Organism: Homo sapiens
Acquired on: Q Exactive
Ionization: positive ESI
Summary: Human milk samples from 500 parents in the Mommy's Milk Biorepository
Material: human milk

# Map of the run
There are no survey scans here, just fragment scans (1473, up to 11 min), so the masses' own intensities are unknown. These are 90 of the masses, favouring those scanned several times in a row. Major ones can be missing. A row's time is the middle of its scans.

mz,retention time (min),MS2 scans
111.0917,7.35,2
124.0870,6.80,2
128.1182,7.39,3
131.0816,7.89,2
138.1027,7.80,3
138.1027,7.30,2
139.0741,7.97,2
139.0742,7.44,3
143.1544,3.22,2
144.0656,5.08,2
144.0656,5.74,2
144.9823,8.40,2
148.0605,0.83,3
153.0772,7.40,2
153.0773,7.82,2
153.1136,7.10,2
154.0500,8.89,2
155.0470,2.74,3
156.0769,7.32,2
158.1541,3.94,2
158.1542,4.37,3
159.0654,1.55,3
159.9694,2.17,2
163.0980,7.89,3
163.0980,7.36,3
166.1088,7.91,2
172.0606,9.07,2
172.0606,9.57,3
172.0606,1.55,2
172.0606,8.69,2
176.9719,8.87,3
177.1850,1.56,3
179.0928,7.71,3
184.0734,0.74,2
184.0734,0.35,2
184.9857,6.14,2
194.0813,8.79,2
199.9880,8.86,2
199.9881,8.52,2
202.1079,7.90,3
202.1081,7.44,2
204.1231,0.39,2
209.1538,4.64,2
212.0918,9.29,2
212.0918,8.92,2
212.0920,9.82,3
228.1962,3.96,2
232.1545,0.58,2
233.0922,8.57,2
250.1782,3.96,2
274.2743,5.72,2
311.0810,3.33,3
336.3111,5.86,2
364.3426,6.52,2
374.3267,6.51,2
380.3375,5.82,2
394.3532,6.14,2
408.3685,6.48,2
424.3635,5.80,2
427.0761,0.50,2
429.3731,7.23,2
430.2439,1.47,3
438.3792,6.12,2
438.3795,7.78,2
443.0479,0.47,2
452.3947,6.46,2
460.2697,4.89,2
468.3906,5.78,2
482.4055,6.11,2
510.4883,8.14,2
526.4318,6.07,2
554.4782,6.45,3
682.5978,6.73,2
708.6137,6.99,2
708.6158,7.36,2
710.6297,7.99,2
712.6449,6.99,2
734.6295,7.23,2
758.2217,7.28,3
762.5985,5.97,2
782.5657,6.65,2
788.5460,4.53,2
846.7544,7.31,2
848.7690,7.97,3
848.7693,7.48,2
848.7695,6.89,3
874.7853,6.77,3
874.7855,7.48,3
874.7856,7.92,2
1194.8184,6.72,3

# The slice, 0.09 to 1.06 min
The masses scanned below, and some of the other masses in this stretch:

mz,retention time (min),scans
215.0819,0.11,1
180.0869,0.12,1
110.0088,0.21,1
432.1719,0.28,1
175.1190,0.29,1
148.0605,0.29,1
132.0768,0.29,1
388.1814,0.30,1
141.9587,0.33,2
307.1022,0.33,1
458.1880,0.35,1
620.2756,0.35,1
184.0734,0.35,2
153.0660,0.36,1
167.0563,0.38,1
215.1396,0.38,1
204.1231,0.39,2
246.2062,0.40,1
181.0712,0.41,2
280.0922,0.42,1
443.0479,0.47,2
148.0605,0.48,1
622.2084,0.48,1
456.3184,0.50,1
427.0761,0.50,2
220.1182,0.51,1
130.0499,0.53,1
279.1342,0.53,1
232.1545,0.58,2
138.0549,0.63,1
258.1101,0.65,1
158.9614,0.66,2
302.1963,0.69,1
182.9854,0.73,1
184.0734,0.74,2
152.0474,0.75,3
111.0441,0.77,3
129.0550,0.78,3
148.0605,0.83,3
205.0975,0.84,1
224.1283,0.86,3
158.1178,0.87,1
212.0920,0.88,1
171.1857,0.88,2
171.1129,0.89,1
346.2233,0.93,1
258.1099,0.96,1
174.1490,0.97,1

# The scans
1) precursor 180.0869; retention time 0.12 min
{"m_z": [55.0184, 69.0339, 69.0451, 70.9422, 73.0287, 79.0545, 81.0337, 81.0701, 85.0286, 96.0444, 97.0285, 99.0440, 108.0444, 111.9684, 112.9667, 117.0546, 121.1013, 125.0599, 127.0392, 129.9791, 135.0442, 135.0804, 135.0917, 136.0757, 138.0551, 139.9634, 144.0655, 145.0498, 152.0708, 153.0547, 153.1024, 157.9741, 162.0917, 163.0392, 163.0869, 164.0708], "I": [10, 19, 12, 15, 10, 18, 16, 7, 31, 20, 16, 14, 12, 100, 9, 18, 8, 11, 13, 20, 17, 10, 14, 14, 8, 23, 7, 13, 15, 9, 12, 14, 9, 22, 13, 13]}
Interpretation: Ion formula probably C6H14NO5+. Some main peaks are unassigned, so the spectrum may be mixed.

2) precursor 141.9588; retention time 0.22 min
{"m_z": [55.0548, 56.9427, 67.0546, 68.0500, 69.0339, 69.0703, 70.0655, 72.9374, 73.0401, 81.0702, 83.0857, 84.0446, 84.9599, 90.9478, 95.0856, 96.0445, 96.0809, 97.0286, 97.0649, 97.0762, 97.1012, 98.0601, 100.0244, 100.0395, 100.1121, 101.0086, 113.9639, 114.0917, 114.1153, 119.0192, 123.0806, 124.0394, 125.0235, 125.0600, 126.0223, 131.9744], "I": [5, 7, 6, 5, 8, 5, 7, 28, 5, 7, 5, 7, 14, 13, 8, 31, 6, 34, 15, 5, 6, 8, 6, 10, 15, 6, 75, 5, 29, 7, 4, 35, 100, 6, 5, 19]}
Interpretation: Probably not a sample metabolite as such: iron adduct ion, FeC3H4NO2+. This scan alone may not settle the call.

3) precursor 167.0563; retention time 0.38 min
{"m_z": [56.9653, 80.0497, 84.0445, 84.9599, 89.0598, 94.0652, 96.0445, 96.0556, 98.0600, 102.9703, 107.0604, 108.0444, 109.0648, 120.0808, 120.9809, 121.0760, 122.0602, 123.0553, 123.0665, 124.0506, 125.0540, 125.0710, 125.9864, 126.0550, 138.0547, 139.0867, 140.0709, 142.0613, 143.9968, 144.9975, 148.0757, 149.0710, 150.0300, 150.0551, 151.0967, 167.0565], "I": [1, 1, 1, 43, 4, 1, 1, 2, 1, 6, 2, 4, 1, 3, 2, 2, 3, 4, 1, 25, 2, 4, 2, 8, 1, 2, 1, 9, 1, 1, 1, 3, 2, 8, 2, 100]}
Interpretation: C6H7N4O2+; most likely C6H6N4O2 as [M+H]+. No structure assigned.

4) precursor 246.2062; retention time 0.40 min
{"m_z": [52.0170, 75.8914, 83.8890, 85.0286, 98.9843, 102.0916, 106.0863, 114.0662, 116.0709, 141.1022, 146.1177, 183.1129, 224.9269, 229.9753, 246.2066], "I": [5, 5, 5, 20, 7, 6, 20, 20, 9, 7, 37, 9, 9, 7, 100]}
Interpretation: Composition C13H28NO3+; not identified further. This scan alone may not settle the call.
Peak assignments:
- 85.0286 C4H5O2+
- 102.0916 C5H12NO+
- 106.0863 C4H12NO2+
- 116.0709 C5H10NO2+
- 146.1177 C7H16NO2+
- 246.2066 C13H28NO3+ (precursor)

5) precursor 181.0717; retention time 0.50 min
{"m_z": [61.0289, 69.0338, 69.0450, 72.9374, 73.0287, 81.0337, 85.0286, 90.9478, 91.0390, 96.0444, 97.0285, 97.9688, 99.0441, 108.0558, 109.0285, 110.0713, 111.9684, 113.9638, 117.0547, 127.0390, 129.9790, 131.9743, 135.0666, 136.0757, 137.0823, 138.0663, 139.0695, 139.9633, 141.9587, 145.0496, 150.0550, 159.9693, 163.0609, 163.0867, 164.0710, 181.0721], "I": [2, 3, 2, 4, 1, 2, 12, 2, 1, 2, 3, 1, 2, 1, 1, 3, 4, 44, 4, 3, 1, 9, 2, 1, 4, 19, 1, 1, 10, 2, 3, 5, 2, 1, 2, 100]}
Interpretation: Ion formula probably C7H9N4O2+.

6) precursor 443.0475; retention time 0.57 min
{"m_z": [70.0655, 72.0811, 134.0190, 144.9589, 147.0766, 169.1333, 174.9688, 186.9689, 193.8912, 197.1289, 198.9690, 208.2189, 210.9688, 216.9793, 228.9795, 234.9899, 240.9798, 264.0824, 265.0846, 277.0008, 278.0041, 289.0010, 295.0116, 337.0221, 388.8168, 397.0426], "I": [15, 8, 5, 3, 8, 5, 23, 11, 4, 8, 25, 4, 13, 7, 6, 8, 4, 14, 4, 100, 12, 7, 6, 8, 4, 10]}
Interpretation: Neutral losses: CH2O2 to 397.0426. By mass alone: 147.0766 C5H11N2O3+, 72.0811 C4H10N+, 70.0655 C4H8N+.

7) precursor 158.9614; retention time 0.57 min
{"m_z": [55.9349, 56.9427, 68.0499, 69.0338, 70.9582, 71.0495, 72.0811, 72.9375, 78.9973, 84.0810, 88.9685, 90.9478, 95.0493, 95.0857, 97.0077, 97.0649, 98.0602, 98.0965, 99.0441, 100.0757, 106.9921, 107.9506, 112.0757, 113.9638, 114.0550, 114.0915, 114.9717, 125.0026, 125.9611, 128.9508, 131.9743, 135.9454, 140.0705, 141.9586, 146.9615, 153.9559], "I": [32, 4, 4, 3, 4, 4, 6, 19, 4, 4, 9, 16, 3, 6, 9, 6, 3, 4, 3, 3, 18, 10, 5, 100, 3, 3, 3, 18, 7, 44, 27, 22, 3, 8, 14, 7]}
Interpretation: Likely salt cluster ion.

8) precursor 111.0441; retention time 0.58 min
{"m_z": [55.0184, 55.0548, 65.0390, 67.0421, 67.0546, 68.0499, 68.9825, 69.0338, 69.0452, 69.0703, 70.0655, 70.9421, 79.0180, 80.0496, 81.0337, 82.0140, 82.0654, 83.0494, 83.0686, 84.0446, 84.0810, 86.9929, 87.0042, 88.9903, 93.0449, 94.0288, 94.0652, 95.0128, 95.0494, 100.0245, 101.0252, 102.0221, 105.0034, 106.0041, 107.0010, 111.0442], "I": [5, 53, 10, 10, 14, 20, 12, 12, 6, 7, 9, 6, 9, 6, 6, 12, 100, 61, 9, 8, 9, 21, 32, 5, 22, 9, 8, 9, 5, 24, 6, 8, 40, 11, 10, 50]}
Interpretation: C6H7O2+; most likely C6H6O2 as [M+H]+. No structure assigned.

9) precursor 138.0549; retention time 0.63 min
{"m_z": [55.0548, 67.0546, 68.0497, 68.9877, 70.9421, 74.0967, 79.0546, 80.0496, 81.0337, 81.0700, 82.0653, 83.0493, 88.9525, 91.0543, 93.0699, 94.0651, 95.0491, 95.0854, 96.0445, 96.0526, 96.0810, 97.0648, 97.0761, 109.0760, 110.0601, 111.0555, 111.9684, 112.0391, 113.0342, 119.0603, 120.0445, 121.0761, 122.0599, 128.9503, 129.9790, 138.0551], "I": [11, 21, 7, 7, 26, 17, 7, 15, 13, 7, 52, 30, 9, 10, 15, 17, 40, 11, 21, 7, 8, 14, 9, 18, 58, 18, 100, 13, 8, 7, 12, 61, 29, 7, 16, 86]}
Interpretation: Composition C7H8NO2+; not identified further.

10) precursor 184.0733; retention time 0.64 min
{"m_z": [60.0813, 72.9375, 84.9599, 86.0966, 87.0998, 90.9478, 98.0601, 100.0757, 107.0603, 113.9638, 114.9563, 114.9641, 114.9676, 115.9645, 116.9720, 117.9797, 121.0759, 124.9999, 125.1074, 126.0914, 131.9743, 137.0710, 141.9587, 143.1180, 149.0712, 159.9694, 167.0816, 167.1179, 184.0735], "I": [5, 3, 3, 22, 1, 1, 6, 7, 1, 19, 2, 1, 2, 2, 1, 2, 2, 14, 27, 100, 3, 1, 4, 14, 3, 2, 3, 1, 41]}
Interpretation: Composition C5H15NO4P+; not identified further. Some main peaks are unassigned, so the spectrum may be mixed.

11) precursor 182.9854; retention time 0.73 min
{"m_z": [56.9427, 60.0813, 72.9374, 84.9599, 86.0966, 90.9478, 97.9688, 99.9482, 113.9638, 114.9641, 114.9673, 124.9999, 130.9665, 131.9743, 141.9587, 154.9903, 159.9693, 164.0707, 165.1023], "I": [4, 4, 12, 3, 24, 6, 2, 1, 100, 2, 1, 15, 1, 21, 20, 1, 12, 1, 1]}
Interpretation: Likely inorganic or metal-containing ion.

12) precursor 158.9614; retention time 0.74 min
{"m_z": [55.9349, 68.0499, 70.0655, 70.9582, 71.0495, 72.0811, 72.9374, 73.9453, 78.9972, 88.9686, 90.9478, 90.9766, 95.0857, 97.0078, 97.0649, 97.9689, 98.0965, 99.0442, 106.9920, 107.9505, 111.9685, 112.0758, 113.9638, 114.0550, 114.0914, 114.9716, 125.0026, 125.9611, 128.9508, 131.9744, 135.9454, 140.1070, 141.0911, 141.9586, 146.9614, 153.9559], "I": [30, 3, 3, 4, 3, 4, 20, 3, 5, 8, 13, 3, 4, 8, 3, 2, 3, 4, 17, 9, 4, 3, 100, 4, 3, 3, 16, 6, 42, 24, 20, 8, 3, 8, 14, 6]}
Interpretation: Likely salt cluster ion.

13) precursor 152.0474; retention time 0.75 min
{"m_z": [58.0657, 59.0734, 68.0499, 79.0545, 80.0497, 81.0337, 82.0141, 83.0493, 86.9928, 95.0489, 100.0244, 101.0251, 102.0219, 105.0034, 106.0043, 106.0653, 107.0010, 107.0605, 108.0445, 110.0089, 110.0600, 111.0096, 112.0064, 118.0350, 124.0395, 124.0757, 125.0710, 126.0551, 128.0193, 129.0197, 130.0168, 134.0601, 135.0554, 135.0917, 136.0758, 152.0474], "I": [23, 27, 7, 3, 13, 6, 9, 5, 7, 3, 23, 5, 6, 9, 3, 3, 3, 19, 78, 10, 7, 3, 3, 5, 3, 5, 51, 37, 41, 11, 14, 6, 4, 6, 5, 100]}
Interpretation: Ion formula probably C6H11KNO+. Another ion of the same compound would help confirm this. Some main peaks are unassigned, so the spectrum may be mixed.

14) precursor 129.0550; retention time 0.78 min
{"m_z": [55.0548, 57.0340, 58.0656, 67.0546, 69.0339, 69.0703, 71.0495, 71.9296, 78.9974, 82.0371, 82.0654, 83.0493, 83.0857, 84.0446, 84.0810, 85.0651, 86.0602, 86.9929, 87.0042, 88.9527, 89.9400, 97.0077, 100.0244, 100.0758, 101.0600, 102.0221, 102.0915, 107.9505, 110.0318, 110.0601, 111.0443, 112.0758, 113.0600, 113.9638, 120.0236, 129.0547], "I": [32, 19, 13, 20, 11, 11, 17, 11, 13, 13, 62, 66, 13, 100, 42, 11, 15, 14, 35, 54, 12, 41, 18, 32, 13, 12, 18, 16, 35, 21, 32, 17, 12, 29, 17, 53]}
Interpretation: Neutral losses: H2O to 111.0443, CO to 101.0600, CH2O2 to 83.0493, C2H2O3 to 55.0548. By mass alone: 113.0600 C6H9O2+, 111.0443 C6H7O2+, 101.0600 C5H9O2+, 85.0651 C5H9O+, 84.0446 C4H6NO+, 83.0493 C5H7O+, 71.0495 C4H7O+, 69.0703 C5H9+, 69.0339 C4H5O+, 67.0546 C5H7+. Possible markers: 84.0446 (glutamate or glutamine fragment).

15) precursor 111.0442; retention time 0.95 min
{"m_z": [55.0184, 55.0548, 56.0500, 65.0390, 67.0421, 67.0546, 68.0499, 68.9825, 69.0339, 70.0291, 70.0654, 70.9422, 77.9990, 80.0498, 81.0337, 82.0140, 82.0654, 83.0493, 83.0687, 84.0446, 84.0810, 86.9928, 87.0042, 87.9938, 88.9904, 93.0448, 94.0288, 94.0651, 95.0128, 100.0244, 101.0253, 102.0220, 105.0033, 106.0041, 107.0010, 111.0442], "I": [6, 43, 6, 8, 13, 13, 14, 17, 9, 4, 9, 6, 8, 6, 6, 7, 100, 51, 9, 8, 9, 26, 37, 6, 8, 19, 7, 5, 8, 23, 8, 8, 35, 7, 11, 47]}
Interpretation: C6H7O2+; most likely C6H6O2 as [M+H]+. No structure assigned.

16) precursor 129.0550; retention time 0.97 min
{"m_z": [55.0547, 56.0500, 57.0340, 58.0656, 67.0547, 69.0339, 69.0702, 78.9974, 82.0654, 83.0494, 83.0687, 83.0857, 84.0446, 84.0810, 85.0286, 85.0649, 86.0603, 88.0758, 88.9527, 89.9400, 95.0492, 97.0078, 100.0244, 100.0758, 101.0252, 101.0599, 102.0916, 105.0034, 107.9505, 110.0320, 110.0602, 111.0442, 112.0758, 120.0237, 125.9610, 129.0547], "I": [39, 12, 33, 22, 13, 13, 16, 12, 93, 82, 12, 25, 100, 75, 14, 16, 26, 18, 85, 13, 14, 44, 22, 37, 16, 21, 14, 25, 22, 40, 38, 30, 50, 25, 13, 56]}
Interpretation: Neutral losses: H2O to 111.0442, CO to 101.0599, CH2O2 to 83.0494, C2H2O3 to 55.0547. By mass alone: 111.0442 C6H7O2+, 101.0599 C5H9O2+, 95.0492 C6H7O+, 85.0649 C5H9O+, 85.0286 C4H5O2+, 84.0446 C4H6NO+, 83.0494 C5H7O+, 69.0702 C5H9+, 69.0339 C4H5O+, 67.0547 C5H7+, 57.0340 C3H5O+, 55.0547 C4H7+. Possible markers: 84.0446 (glutamate or glutamine fragment).

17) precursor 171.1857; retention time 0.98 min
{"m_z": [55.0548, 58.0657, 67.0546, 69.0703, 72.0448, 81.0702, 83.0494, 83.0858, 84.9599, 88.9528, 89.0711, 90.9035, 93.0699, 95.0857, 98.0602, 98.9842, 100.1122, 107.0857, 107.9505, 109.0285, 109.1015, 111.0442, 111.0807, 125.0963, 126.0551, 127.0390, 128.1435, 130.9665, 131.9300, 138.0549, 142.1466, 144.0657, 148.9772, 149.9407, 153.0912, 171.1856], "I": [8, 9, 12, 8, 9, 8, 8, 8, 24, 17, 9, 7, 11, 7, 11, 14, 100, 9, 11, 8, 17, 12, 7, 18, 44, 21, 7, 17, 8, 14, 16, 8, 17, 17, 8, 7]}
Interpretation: C10H23N2+; most likely C10H22N2 as [M+H]+. No structure assigned. Some main peaks are unassigned, so the spectrum may be mixed.

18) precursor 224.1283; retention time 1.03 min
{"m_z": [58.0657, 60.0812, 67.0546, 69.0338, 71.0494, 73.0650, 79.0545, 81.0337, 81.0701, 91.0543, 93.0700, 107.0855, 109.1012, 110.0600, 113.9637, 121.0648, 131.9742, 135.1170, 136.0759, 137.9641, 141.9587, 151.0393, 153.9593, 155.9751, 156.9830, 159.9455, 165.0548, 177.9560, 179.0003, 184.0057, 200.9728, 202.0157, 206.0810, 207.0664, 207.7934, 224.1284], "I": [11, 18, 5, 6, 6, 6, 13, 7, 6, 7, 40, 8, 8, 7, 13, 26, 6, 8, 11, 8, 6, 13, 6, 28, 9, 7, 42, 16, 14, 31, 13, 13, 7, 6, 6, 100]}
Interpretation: Ion formula probably C12H18NO3+.
Peak assignments:
- 58.0657 C3H8N+
- 60.0812 C3H10N+
- 67.0546 C5H7+
- 69.0338 C4H5O+
- 71.0494 C4H7O+
- 73.0650 C4H9O+
- 79.0545 C6H7+
- 81.0337 C5H5O+
- 81.0701 C6H9+
- 91.0543 C7H7+
- 93.0700 C7H9+
- 107.0855 C8H11+
- 109.1012 C8H13+
- 110.0600 C6H8NO+
- 121.0648 C8H9O+
- 135.1170 C10H15+ loss of C2H3NO3
- 136.0759 C8H10NO+ loss of C4H8O2
- 151.0393 C8H7O3+ loss of C4H11N
- 165.0548 C9H9O3+ loss of C3H9N
- 224.1284 C12H18NO3+ (precursor)

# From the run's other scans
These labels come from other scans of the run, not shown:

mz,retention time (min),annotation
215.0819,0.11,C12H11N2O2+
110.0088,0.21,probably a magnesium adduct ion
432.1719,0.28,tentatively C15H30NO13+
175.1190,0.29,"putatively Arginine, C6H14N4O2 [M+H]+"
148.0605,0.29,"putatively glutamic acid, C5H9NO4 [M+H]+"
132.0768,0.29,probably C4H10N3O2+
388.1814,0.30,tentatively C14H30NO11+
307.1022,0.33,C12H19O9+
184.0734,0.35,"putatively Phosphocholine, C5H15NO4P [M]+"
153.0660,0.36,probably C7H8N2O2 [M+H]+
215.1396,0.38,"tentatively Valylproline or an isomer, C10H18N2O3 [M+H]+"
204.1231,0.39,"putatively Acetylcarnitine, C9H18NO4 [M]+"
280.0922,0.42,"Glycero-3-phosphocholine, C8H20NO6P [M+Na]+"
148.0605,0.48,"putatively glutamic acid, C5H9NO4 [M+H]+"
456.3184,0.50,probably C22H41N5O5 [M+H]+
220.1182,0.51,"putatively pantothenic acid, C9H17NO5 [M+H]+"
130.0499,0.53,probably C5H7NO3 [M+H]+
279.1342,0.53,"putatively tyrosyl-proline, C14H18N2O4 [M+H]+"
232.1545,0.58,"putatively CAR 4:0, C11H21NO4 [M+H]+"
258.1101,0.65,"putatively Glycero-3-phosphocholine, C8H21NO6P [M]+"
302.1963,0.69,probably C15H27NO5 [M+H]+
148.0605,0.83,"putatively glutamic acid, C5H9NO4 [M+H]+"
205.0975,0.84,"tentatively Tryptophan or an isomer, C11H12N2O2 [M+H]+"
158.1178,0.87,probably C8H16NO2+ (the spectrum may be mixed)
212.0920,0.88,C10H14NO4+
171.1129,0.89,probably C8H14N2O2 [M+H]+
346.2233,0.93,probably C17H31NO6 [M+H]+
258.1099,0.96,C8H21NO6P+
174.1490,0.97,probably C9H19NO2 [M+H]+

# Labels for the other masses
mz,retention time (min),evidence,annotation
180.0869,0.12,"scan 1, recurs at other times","tentatively C6H14NO5+ (the spectrum may be mixed) (perhaps background, or a peak's tail)"
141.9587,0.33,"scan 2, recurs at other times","probably an iron adduct ion (perhaps background, or a peak's tail)"
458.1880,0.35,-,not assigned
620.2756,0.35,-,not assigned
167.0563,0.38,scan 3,probably C6H6N4O2 [M+H]+
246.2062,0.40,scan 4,probably C13H28NO3+
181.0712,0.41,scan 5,tentatively C7H9N4O2+
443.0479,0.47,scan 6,not assigned
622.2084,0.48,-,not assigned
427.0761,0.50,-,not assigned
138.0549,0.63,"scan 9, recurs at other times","probably C7H8NO2+ (perhaps background, or a peak's tail)"
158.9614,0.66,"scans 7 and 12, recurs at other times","probably a salt cluster ion (perhaps background, or a peak's tail)"
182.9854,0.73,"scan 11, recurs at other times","probably an inorganic or metal-containing ion (perhaps background, or a peak's tail)"
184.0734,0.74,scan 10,probably C5H15NO4P+ (the spectrum may be mixed)
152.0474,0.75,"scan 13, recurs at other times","tentatively C6H11KNO+ (the spectrum may be mixed) (perhaps background, or a peak's tail)"
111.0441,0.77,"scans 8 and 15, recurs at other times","probably C6H6O2 [M+H]+ (perhaps background, or a peak's tail)"
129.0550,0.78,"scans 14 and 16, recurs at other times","not assigned (perhaps background, or a peak's tail)"
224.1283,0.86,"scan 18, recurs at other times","tentatively C12H18NO3+ (perhaps background, or a peak's tail)"
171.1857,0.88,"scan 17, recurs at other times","probably C10H22N2 [M+H]+ (the spectrum may be mixed) (perhaps background, or a peak's tail)"